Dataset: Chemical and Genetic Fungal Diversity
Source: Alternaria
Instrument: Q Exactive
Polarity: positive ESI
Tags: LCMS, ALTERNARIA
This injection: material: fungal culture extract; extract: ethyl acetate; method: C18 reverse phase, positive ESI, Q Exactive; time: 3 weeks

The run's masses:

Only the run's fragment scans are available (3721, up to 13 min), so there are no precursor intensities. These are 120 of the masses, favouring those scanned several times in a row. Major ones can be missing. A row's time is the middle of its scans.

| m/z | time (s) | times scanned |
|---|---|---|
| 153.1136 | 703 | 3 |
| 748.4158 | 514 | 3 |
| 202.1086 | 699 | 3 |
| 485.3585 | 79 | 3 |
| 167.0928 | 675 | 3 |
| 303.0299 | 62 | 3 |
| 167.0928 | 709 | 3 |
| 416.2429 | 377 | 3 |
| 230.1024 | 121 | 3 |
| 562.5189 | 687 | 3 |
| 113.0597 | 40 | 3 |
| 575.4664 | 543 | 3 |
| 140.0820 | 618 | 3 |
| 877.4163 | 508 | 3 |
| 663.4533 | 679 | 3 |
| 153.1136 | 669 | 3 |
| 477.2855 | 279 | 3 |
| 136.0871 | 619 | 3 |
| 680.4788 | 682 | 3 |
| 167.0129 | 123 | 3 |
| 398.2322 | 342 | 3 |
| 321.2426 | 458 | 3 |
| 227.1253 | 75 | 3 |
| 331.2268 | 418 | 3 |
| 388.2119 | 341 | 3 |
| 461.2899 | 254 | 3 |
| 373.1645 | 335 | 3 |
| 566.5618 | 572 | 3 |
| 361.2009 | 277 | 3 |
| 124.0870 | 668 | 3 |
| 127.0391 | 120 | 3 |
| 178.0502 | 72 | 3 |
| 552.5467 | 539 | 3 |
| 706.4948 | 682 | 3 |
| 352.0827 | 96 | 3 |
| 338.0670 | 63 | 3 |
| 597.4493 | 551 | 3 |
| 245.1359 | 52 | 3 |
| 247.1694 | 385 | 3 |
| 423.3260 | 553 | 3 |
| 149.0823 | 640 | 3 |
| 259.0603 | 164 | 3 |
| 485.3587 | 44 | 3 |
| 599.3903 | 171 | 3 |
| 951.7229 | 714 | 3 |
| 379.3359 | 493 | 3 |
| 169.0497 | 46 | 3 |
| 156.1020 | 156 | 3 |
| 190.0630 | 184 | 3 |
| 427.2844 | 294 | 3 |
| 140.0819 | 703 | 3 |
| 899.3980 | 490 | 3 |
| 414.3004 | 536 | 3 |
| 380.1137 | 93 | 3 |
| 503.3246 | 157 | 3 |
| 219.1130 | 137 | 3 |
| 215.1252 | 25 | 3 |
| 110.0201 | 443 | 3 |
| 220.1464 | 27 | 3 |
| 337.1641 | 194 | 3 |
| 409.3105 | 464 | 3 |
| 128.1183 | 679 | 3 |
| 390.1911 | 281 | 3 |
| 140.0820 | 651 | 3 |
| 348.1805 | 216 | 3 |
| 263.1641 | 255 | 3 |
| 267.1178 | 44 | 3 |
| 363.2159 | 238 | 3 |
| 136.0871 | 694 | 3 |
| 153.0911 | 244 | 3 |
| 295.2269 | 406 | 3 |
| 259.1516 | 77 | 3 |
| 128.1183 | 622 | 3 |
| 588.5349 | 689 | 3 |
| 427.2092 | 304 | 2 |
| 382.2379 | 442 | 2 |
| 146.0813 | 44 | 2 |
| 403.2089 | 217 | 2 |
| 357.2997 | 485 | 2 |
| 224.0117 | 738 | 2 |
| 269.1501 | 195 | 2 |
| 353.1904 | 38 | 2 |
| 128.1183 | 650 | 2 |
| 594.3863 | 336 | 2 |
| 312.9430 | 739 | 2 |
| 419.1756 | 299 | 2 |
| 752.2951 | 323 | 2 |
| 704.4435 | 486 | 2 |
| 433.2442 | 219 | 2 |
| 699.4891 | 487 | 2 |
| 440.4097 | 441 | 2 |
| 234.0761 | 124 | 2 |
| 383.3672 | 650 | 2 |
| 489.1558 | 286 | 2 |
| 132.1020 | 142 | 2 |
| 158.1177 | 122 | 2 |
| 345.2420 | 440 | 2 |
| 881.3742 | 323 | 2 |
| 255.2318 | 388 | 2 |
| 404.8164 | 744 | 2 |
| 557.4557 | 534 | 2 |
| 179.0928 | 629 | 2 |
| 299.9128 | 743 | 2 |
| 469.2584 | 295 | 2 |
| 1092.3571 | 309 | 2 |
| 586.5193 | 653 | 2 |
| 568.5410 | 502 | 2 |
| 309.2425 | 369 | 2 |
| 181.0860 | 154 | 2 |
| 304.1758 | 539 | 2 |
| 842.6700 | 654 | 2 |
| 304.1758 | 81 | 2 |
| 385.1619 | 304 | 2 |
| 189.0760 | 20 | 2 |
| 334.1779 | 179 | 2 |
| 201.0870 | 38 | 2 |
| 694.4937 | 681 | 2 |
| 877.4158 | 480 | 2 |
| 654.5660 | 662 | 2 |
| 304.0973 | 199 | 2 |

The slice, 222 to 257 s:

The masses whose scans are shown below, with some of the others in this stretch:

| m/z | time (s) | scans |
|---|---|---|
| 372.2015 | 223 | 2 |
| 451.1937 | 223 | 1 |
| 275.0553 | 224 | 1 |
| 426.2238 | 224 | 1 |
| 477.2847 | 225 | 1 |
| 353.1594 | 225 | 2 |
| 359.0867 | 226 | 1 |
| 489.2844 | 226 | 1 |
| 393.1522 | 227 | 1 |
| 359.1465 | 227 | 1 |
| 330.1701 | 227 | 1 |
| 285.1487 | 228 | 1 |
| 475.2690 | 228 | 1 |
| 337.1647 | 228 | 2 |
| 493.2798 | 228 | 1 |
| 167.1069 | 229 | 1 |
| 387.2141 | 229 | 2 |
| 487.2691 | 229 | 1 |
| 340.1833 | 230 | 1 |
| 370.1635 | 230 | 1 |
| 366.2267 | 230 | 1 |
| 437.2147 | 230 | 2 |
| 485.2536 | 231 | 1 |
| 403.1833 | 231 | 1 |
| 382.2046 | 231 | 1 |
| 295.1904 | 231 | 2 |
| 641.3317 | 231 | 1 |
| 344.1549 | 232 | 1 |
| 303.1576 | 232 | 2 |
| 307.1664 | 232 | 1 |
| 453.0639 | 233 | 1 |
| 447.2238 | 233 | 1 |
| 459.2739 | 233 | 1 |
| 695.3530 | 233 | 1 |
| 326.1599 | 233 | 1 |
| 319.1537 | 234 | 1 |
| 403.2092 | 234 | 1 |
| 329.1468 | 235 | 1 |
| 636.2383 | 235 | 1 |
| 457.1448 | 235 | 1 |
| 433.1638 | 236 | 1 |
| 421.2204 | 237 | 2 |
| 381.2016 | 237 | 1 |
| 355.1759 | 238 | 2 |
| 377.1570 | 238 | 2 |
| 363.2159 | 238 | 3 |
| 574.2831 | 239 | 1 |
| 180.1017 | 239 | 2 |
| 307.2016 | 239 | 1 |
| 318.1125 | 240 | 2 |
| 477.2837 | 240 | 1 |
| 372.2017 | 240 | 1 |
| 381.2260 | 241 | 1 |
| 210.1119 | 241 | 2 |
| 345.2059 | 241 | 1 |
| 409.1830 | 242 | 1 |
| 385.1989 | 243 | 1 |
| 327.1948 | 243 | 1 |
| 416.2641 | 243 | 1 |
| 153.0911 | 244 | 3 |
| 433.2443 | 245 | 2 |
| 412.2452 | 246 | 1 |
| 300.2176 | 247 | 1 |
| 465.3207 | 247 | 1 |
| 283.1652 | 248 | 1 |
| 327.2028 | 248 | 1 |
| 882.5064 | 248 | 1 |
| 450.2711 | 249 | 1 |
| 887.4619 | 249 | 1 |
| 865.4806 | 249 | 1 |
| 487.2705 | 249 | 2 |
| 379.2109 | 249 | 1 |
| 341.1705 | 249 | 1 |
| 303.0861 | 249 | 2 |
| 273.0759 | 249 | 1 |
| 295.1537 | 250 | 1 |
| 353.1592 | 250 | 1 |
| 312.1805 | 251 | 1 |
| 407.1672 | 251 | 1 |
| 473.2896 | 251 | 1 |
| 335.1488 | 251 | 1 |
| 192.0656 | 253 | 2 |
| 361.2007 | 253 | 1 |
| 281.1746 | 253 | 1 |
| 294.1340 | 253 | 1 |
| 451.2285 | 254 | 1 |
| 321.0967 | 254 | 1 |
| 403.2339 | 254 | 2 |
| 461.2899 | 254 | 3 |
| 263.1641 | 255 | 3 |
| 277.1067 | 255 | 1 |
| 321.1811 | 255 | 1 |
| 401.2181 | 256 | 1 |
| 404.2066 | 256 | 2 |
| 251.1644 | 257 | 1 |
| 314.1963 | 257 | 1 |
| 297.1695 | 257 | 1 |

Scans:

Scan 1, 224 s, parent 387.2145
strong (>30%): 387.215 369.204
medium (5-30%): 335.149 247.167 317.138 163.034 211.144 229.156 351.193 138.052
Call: Likely formula C21H32O5 ([M+Na]+, ion C21H32NaO5+).
Peaks:
387.215 C21H32NaO5+ (precursor)
369.204 C21H30NaO4+
247.167 C14H24NaO2+
229.156 C14H22NaO+

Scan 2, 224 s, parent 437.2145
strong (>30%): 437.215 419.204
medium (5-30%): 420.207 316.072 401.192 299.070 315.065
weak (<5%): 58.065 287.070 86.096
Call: Tentative composition C21H34NaO8+. This ion alone may not settle the call.
Peaks:
437.215 C21H34NaO8+ (precursor)
419.204 C21H32NaO7+

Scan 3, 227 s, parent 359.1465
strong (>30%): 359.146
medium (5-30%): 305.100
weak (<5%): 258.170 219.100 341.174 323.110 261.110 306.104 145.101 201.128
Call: [M+Na]+ of C18H24O6; a weak lead is Dihydrotetrodecamycin, CC1OC(=O)C2=C1OC1C(O)C3(O)CCCCC3C(C)(C2=O)C1C or something close to it.
Structure candidates for C18H24O6 [M+Na]+, most likely first:
Dihydrotetrodecamycin, CC1OC(=O)C2=C1OC1C(O)C3(O)CCCCC3C(C)(C2=O)C1C, p=0.27
monocillin I, CC1CC2OC2C=CC=CC(=O)CC2CC(O)CC(O)C2C(=O)O1, p=0.03
CC1C2OC(=O)C3C(=O)C(C)(O)OC2C2CCCCC2C1(C)C3=O, p=0.03
something else, p=0.67
Peaks:
359.146 C18H24NaO6+ (precursor)
305.100 C14H18NaO6+
261.110 C13H18NaO4+
219.100 C11H16NaO3+
201.128 C14H17O+
145.101 C11H13+

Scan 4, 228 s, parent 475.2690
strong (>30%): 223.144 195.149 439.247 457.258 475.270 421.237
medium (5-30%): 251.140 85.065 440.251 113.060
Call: Composition C27H39O7+; not identified further.

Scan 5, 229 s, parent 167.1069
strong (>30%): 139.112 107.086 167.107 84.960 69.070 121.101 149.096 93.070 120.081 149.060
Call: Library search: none. Formula: undetermined. Mass differences fit H2O to 149.096, CO to 139.112, CH2O2 to 121.101, C2H4O2 to 107.086. By mass alone: 149.096 C10H13O+, 139.112 C9H15O+, 121.101 C9H13+, 120.081 C8H10N+, 107.086 C8H11+, 93.070 C7H9+, 69.070 C5H9+. Possible markers: 120.081 (phenylalanine immonium).

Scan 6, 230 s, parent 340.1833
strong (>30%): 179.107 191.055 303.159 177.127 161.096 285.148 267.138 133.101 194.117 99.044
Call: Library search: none. Formula: undetermined. By mass alone: 133.101 C10H13+, 99.044 C5H7O2+.

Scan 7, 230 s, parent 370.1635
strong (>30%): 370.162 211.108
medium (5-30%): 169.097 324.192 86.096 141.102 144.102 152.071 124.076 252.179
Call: Tentative composition C19H25NNaO5+. A better scan would help confirm this.

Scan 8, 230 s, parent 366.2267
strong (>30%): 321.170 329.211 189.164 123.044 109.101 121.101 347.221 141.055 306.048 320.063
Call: Tentative composition C20H32NO5+.
Peaks:
321.170 C18H25O5+
189.164 C14H21+
141.055 C7H9O3+
123.044 C7H7O2+
121.101 C9H13+
109.101 C8H13+

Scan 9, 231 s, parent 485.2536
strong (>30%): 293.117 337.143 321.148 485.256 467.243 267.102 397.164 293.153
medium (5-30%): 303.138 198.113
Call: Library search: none. Formula: undetermined. Mass differences fit H2O to 467.243.

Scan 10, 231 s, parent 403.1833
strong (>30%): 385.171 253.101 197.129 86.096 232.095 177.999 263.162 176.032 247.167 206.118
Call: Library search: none. Formula: undetermined. By mass alone: 86.096 C5H12N+. Possible markers: 86.096 (leucine or isoleucine immonium).

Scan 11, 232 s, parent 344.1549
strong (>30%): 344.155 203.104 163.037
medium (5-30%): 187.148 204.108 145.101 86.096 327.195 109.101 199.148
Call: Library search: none. Formula: undetermined. By mass alone: 109.101 C8H13+, 86.096 C5H12N+.

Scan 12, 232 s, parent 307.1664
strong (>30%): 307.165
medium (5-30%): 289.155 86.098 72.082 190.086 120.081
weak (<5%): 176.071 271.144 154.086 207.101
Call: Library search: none. Formula: undetermined. By mass alone: 154.086 C8H12NO2+, 120.081 C8H10N+. Possible markers: 120.081 (phenylalanine immonium).

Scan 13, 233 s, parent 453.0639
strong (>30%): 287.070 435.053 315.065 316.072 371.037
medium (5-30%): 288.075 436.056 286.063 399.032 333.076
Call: Likely formula C23H16O8S ([M+H]+, ion C23H17O8S+).
Peaks:
435.053 C23H15O7S+
333.076 C20H13O5+
315.065 C20H11O4+
287.070 C19H11O3+
286.063 C19H10O3+•

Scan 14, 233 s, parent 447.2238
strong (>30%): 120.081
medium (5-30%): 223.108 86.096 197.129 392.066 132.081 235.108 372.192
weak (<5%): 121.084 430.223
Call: Likely formula C22H30N4O6 ([M+H]+, ion C22H31N4O6+). Class: Polypeptides.
Peaks:
372.192 C20H26N3O4+
235.108 C12H15N2O3+
223.108 C11H15N2O3+
197.129 C10H17N2O2+
132.081 C9H10N+
120.081 C8H10N+
86.096 C5H12N+

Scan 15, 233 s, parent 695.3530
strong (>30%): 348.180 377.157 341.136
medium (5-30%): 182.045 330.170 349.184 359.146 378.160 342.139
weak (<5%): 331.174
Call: Tentative composition C38H51N2O10+.
Peaks:
377.157 C15H25N2O9+
348.180 C19H26NO5+
330.170 C19H24NO4+
182.045 C8H8NO4+

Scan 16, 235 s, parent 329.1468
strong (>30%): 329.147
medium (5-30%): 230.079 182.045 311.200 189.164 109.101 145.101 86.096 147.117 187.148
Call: [M+Na]+ of C16H22N2O4; probably acetyl-phenylalanylvaline, CC(=O)NC(Cc1ccccc1)C(=O)NC(C(=O)O)C(C)C or a near isomer. Class: Carboxylic acids and derivatives.
Structure candidates for C16H22N2O4 [M+Na]+, most likely first:
acetyl-phenylalanylvaline, CC(=O)NC(Cc1ccccc1)C(=O)NC(C(=O)O)C(C)C, p=0.26
something else, p=0.74
Peaks:
329.147 C16H22N2NaO4+ (precursor)
230.079 C11H13NNaO3+
189.164 C14H21+
187.148 C14H19+
182.045 C8H8NO4+
147.117 C11H15+
145.101 C11H13+
109.101 C8H13+
86.096 C5H12N+

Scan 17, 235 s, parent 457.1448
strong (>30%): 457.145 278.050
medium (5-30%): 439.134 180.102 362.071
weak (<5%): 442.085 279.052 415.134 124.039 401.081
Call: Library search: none. Formula: undetermined. Mass differences fit H2O to 439.134. By mass alone: 124.039 C6H6NO2+.

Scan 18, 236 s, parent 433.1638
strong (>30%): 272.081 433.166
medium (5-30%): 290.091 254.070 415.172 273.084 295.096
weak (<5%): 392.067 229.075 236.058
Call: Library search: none. Candidate ion formulas, none certain: C18H29N2O8S+ 0.45.

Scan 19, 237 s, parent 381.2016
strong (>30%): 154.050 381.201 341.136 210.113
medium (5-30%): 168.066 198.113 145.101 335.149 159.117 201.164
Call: Tentative composition C19H29N2O6+. A better scan would help confirm this.
Peaks:
381.201 C19H29N2O6+ (precursor)
335.149 C18H23O6+
210.113 C11H16NO3+
201.164 C15H21+
198.113 C10H16NO3+
168.066 C8H10NO3+
159.117 C12H15+
154.050 C7H8NO3+
145.101 C11H13+

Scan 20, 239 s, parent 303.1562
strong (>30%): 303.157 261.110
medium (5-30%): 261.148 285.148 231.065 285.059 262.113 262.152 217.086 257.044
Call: Tentative composition C16H24NaO4+. A better scan would help confirm this.

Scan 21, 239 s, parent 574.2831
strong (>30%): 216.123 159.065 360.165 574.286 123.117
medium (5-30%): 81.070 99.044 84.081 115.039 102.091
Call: Tentative composition C27H44NO12+.
Peaks:
574.286 C27H44NO12+ (precursor)
360.165 C16H26NO8+
216.123 C10H18NO4+
159.065 C7H11O4+
123.117 C9H15+
115.039 C5H7O3+
102.091 C5H12NO+
99.044 C5H7O2+
84.081 C5H10N+
81.070 C6H9+

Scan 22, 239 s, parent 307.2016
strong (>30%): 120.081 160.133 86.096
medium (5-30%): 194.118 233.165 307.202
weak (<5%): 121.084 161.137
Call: Likely formula C17H26N2O3 ([M+H]+, ion C17H27N2O3+). Class: Carboxylic acids and derivatives.
Structure candidates for C17H26N2O3 [M+H]+, most likely first:
CCOC(=O)C(CC(C)C)NC(=O)C(N)Cc1ccccc1 (in silico), p=0.20
something else, p=0.80
Peaks:
307.202 C17H27N2O3+ (precursor)
233.165 C14H21N2O+
194.118 C11H16NO2+
160.133 C8H18NO2+
120.081 C8H10N+
86.096 C5H12N+

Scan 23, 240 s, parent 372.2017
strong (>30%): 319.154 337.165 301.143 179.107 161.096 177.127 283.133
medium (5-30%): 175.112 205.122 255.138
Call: Composition C18H30NO7+; not identified further.
Peaks:
337.165 C18H25O6+
319.154 C18H23O5+
301.143 C18H21O4+
283.133 C18H19O3+
255.138 C17H19O2+
205.122 C13H17O2+
179.107 C11H15O2+
177.127 C12H17O+
175.112 C12H15O+
161.096 C11H13O+

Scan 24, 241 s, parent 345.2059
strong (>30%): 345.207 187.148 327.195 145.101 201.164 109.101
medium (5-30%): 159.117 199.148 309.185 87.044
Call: Composition C21H29O4+; not identified further.
Peaks:
345.207 C21H29O4+ (precursor)
327.195 C21H27O3+
309.185 C21H25O2+
201.164 C15H21+
199.148 C15H19+
187.148 C14H19+
159.117 C12H15+
145.101 C11H13+
109.101 C8H13+
87.044 C4H7O2+

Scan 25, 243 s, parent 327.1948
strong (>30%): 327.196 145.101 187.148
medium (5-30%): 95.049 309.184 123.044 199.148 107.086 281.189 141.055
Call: Composition C21H27O3+; not identified further.
Peaks:
327.196 C21H27O3+ (precursor)
309.184 C21H25O2+
281.189 C20H25O+
199.148 C15H19+
187.148 C14H19+
145.101 C11H13+
141.055 C7H9O3+
123.044 C7H7O2+
107.086 C8H11+
95.049 C6H7O+

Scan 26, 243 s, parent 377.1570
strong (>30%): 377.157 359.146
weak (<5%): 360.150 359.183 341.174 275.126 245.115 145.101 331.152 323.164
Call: Likely formula C18H26O7 ([M+Na]+, ion C18H26NaO7+).
Peaks:
377.157 C18H26NaO7+ (precursor)
359.146 C18H24NaO6+
275.126 C14H20NaO4+
245.115 C13H18NaO3+

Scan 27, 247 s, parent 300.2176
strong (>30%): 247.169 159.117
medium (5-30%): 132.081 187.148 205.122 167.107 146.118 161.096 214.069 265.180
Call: Composition C16H30NO4+; not identified further.
Peaks:
265.180 C16H25O3+
247.169 C16H23O2+
205.122 C13H17O2+
187.148 C14H19+
167.107 C10H15O2+
161.096 C11H13O+
159.117 C12H15+

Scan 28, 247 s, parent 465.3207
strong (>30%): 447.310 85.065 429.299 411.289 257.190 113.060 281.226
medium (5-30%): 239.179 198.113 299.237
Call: Composition C27H45O6+; not identified further.
Peaks:
447.310 C27H43O5+
429.299 C27H41O4+
411.289 C27H39O3+
299.237 C21H31O+
257.190 C18H25O+
239.179 C18H23+
113.060 C6H9O2+
85.065 C5H9O+

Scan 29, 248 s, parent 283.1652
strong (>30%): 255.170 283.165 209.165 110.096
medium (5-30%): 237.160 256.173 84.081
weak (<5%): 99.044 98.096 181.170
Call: Likely formula C14H22N2O4 ([M+H]+, ion C14H23N2O4+).
Peaks:
283.165 C14H23N2O4+ (precursor)
255.170 C13H23N2O3+
237.160 C13H21N2O2+
209.165 C12H21N2O+
181.170 C11H21N2+
110.096 C7H12N+
99.044 C5H7O2+
98.096 C6H12N+
84.081 C5H10N+

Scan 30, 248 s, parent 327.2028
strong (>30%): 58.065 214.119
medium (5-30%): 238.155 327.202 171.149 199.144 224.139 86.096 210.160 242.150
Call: Likely formula C15H26N4O4 ([M+H]+, ion C15H27N4O4+). Class: Carboxylic acids and derivatives.
Peaks:
327.202 C15H27N4O4+ (precursor)
242.150 C11H20N3O3+
238.155 C12H20N3O2+
224.139 C11H18N3O2+
214.119 C9H16N3O3+
210.160 C11H20N3O+
199.144 C10H19N2O2+
171.149 C9H19N2O+
86.096 C5H12N+
58.065 C3H8N+

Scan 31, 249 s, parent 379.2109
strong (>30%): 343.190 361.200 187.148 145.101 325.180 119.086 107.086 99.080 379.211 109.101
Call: Composition C21H31O6+; not identified further.
Peaks:
379.211 C21H31O6+ (precursor)
361.200 C21H29O5+
343.190 C21H27O4+
325.180 C21H25O3+
187.148 C14H19+
145.101 C11H13+
119.086 C9H11+
109.101 C8H13+
107.086 C8H11+
99.080 C6H11O+

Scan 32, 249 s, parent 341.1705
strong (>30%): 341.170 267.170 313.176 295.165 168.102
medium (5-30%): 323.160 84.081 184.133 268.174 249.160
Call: Likely formula C16H24N2O6 ([M+H]+, ion C16H25N2O6+).
Peaks:
341.170 C16H25N2O6+ (precursor)
323.160 C16H23N2O5+
313.176 C15H25N2O5+
295.165 C15H23N2O4+
267.170 C14H23N2O3+
249.160 C14H21N2O2+
184.133 C10H18NO2+
168.102 C9H14NO2+
84.081 C5H10N+

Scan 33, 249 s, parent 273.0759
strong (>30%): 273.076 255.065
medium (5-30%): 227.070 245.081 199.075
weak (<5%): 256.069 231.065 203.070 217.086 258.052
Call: Composition C15H13O5+; not identified further.
Peaks:
273.076 C15H13O5+ (precursor)
255.065 C15H11O4+
245.081 C14H13O4+
231.065 C13H11O4+
227.070 C14H11O3+
199.075 C13H11O2+

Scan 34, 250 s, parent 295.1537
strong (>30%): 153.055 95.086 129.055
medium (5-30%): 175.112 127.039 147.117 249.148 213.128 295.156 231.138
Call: Composition C16H23O5+; not identified further.
Peaks:
295.156 C16H23O5+ (precursor)
231.138 C15H19O2+
213.128 C15H17O+
175.112 C12H15O+
153.055 C8H9O3+
147.117 C11H15+
129.055 C6H9O3+
127.039 C6H7O3+
95.086 C7H11+

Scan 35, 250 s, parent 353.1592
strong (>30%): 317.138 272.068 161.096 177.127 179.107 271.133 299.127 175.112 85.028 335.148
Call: Likely formula C18H24O7 ([M+H]+, ion C18H25O7+).
Peaks:
335.148 C18H23O6+
317.138 C18H21O5+
299.127 C18H19O4+
271.133 C17H19O3+
179.107 C11H15O2+
177.127 C12H17O+
175.112 C12H15O+
161.096 C11H13O+
85.028 C4H5O2+

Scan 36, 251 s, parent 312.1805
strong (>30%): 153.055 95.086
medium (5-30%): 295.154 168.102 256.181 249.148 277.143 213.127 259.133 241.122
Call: Composition C16H26NO5+; not identified further.
Peaks:
295.154 C16H23O5+
277.143 C16H21O4+
259.133 C16H19O3+
249.148 C15H21O3+
241.122 C16H17O2+
213.127 C15H17O+
168.102 C9H14NO2+
153.055 C8H9O3+
95.086 C7H11+

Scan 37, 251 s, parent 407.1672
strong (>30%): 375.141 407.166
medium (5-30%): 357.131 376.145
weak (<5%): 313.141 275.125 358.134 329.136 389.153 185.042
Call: Likely formula C19H28O8 ([M+Na]+, ion C19H28NaO8+).
Peaks:
407.166 C19H28NaO8+ (precursor)
375.141 C18H24NaO7+
329.136 C17H22NaO5+
313.141 C17H22NaO4+
275.125 C14H20NaO4+

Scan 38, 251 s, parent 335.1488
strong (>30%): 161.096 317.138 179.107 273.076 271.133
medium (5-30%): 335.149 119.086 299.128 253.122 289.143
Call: Elutes with scan 35, and the two masses fit one molecule, C18H24O7, as [M+H]+ there and [M+H-H2O]+ here. The ion is then C18H23O6+.
Peaks:
335.149 C18H23O6+ (precursor)
317.138 C18H21O5+
299.128 C18H19O4+
289.143 C17H21O4+
273.076 C15H13O5+
271.133 C17H19O3+
253.122 C17H17O2+
179.107 C11H15O2+
161.096 C11H13O+
119.086 C9H11+

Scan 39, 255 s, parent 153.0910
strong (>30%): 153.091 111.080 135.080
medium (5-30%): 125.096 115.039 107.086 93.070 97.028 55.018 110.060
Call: Composition C9H13O2+; not identified further.
Peaks:
153.091 C9H13O2+ (precursor)
135.080 C9H11O+
125.096 C8H13O+
111.080 C7H11O+
107.086 C8H11+
97.028 C5H5O2+
93.070 C7H9+
55.018 C3H3O+

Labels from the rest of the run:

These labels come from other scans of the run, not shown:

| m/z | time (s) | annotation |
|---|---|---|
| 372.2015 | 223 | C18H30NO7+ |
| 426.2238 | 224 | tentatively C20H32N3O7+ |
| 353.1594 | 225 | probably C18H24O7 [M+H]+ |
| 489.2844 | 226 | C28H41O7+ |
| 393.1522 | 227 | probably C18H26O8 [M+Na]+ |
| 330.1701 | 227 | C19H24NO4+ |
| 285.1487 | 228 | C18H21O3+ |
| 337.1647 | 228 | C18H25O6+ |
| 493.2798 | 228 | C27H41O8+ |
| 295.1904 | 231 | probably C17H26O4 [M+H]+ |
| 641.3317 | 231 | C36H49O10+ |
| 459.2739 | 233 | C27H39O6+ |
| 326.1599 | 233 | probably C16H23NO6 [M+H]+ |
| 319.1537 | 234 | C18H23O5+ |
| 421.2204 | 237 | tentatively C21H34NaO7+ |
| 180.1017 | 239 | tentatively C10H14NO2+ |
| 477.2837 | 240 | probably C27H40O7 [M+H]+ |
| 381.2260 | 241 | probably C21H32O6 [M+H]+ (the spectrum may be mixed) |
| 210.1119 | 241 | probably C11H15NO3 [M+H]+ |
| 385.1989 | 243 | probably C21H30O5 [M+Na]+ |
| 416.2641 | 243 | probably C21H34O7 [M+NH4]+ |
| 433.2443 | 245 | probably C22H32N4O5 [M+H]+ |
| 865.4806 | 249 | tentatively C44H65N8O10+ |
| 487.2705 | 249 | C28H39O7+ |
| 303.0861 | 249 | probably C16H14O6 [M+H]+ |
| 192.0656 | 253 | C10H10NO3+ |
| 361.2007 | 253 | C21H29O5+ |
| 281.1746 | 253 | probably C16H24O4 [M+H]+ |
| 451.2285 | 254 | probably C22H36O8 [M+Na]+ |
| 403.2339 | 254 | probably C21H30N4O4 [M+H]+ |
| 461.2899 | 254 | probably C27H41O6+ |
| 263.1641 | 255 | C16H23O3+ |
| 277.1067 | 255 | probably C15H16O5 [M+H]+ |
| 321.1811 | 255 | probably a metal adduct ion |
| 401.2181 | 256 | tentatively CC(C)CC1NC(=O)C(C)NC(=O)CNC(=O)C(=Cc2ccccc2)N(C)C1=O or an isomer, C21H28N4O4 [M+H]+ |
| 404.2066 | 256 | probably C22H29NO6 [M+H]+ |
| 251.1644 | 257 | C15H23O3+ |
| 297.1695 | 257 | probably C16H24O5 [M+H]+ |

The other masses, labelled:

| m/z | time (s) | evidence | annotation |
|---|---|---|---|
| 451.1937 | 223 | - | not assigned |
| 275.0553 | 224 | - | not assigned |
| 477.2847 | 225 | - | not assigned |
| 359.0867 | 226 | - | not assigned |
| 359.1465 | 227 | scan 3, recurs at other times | tentatively Dihydrotetrodecamycin or an isomer, C18H24O6 [M+Na]+ (perhaps background, or a peak's tail) |
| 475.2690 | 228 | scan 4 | probably C27H39O7+ |
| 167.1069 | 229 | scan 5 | not assigned |
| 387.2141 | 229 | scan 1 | probably C21H32O5 [M+Na]+ |
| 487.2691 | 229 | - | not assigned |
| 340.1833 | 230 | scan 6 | not assigned |
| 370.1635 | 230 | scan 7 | tentatively C19H25NNaO5+ |
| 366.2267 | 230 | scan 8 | tentatively C20H32NO5+ |
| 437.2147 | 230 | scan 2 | tentatively C21H34NaO8+ |
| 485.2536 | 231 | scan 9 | not assigned |
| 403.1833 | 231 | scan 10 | not assigned |
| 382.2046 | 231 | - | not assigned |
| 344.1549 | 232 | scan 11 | not assigned |
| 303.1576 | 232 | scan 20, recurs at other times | tentatively C16H24NaO4+ (perhaps background, or a peak's tail) |
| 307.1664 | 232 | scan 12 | not assigned |
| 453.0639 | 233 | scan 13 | probably C23H16O8S [M+H]+ |
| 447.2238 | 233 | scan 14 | probably C22H30N4O6 [M+H]+ |
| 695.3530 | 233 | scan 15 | tentatively C38H51N2O10+ |
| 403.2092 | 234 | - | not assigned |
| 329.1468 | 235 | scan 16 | likely acetyl-phenylalanylvaline or an isomer, C16H22N2O4 [M+Na]+ |
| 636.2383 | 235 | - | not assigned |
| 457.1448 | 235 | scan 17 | not assigned |
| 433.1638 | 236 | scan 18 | not assigned |
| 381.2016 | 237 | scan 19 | tentatively C19H29N2O6+ |
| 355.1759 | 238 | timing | probably [M+H]+ of the molecule that gives 377.1570 (C18H26O7) |
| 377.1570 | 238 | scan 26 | probably C18H26O7 [M+Na]+ |
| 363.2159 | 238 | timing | probably [M+H-H2O]+ of the molecule that gives 381.2260 (C21H32O6) |
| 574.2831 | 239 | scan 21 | tentatively C27H44NO12+ |
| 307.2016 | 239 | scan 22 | probably C17H26N2O3 [M+H]+ |
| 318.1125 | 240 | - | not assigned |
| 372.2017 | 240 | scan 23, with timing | probably [M+NH4]+ of the molecule that gives 377.1570 (C18H26O7) |
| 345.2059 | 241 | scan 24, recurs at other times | C21H29O4+ (perhaps background, or a peak's tail) |
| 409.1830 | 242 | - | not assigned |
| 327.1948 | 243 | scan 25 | C21H27O3+ |
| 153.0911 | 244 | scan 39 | C9H13O2+ |
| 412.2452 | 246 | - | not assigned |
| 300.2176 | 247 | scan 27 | C16H30NO4+ |
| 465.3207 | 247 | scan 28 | C27H45O6+ |
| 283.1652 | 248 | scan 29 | probably C14H22N2O4 [M+H]+ |
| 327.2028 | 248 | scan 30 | probably C15H26N4O4 [M+H]+ |
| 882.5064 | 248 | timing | probably [2M+NH4]+ of the molecule that gives 433.2443 (C22H32N4O5) |
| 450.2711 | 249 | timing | probably [M+NH4]+ of the molecule that gives 433.2443 (C22H32N4O5) |
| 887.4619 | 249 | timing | probably [2M+Na]+ of the molecule that gives 433.2443 (C22H32N4O5) |
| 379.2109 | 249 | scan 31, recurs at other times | C21H31O6+ (perhaps background, or a peak's tail) |
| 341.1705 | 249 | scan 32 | probably C16H24N2O6 [M+H]+ |
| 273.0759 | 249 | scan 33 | C15H13O5+ |
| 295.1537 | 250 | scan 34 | C16H23O5+ |
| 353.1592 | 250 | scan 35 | probably C18H24O7 [M+H]+ |
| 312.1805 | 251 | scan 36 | C16H26NO5+ |
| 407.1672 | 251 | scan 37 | probably C19H28O8 [M+Na]+ |
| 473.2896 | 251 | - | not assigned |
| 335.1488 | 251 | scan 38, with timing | probably [M+H-H2O]+ of the molecule that gives 353.1592 (C18H24O7) |
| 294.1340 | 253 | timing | probably [M+NH4]+ of the molecule that gives 277.1067 (C15H16O5) |
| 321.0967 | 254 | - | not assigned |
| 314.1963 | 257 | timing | probably [M+NH4]+ of the molecule that gives 297.1695 (C16H24O5) |

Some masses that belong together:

- At 238 s, 3 masses probably come from one molecule, C18H26O7: 377.1570 [M+Na]+, 355.1759 [M+H]+ and 372.2017 [M+NH4]+.
- At 241 s, 2 masses probably come from one molecule, C21H32O6: 381.2260 [M+H]+ and 363.2159 [M+H-H2O]+.
- At 245 s, 4 masses probably come from one molecule, C22H32N4O5: 433.2443 [M+H]+, 450.2711 [M+NH4]+, 887.4619 [2M+Na]+ and 882.5064 [2M+NH4]+.
- At 250 s, 2 masses probably come from one molecule, C18H24O7: 353.1592 [M+H]+ and 335.1488 [M+H-H2O]+.
- At 255 s, 2 masses probably come from one molecule, C15H16O5: 277.1067 [M+H]+ and 294.1340 [M+NH4]+.
- At 257 s, 2 masses probably come from one molecule, C16H24O5: 297.1695 [M+H]+ and 314.1963 [M+NH4]+.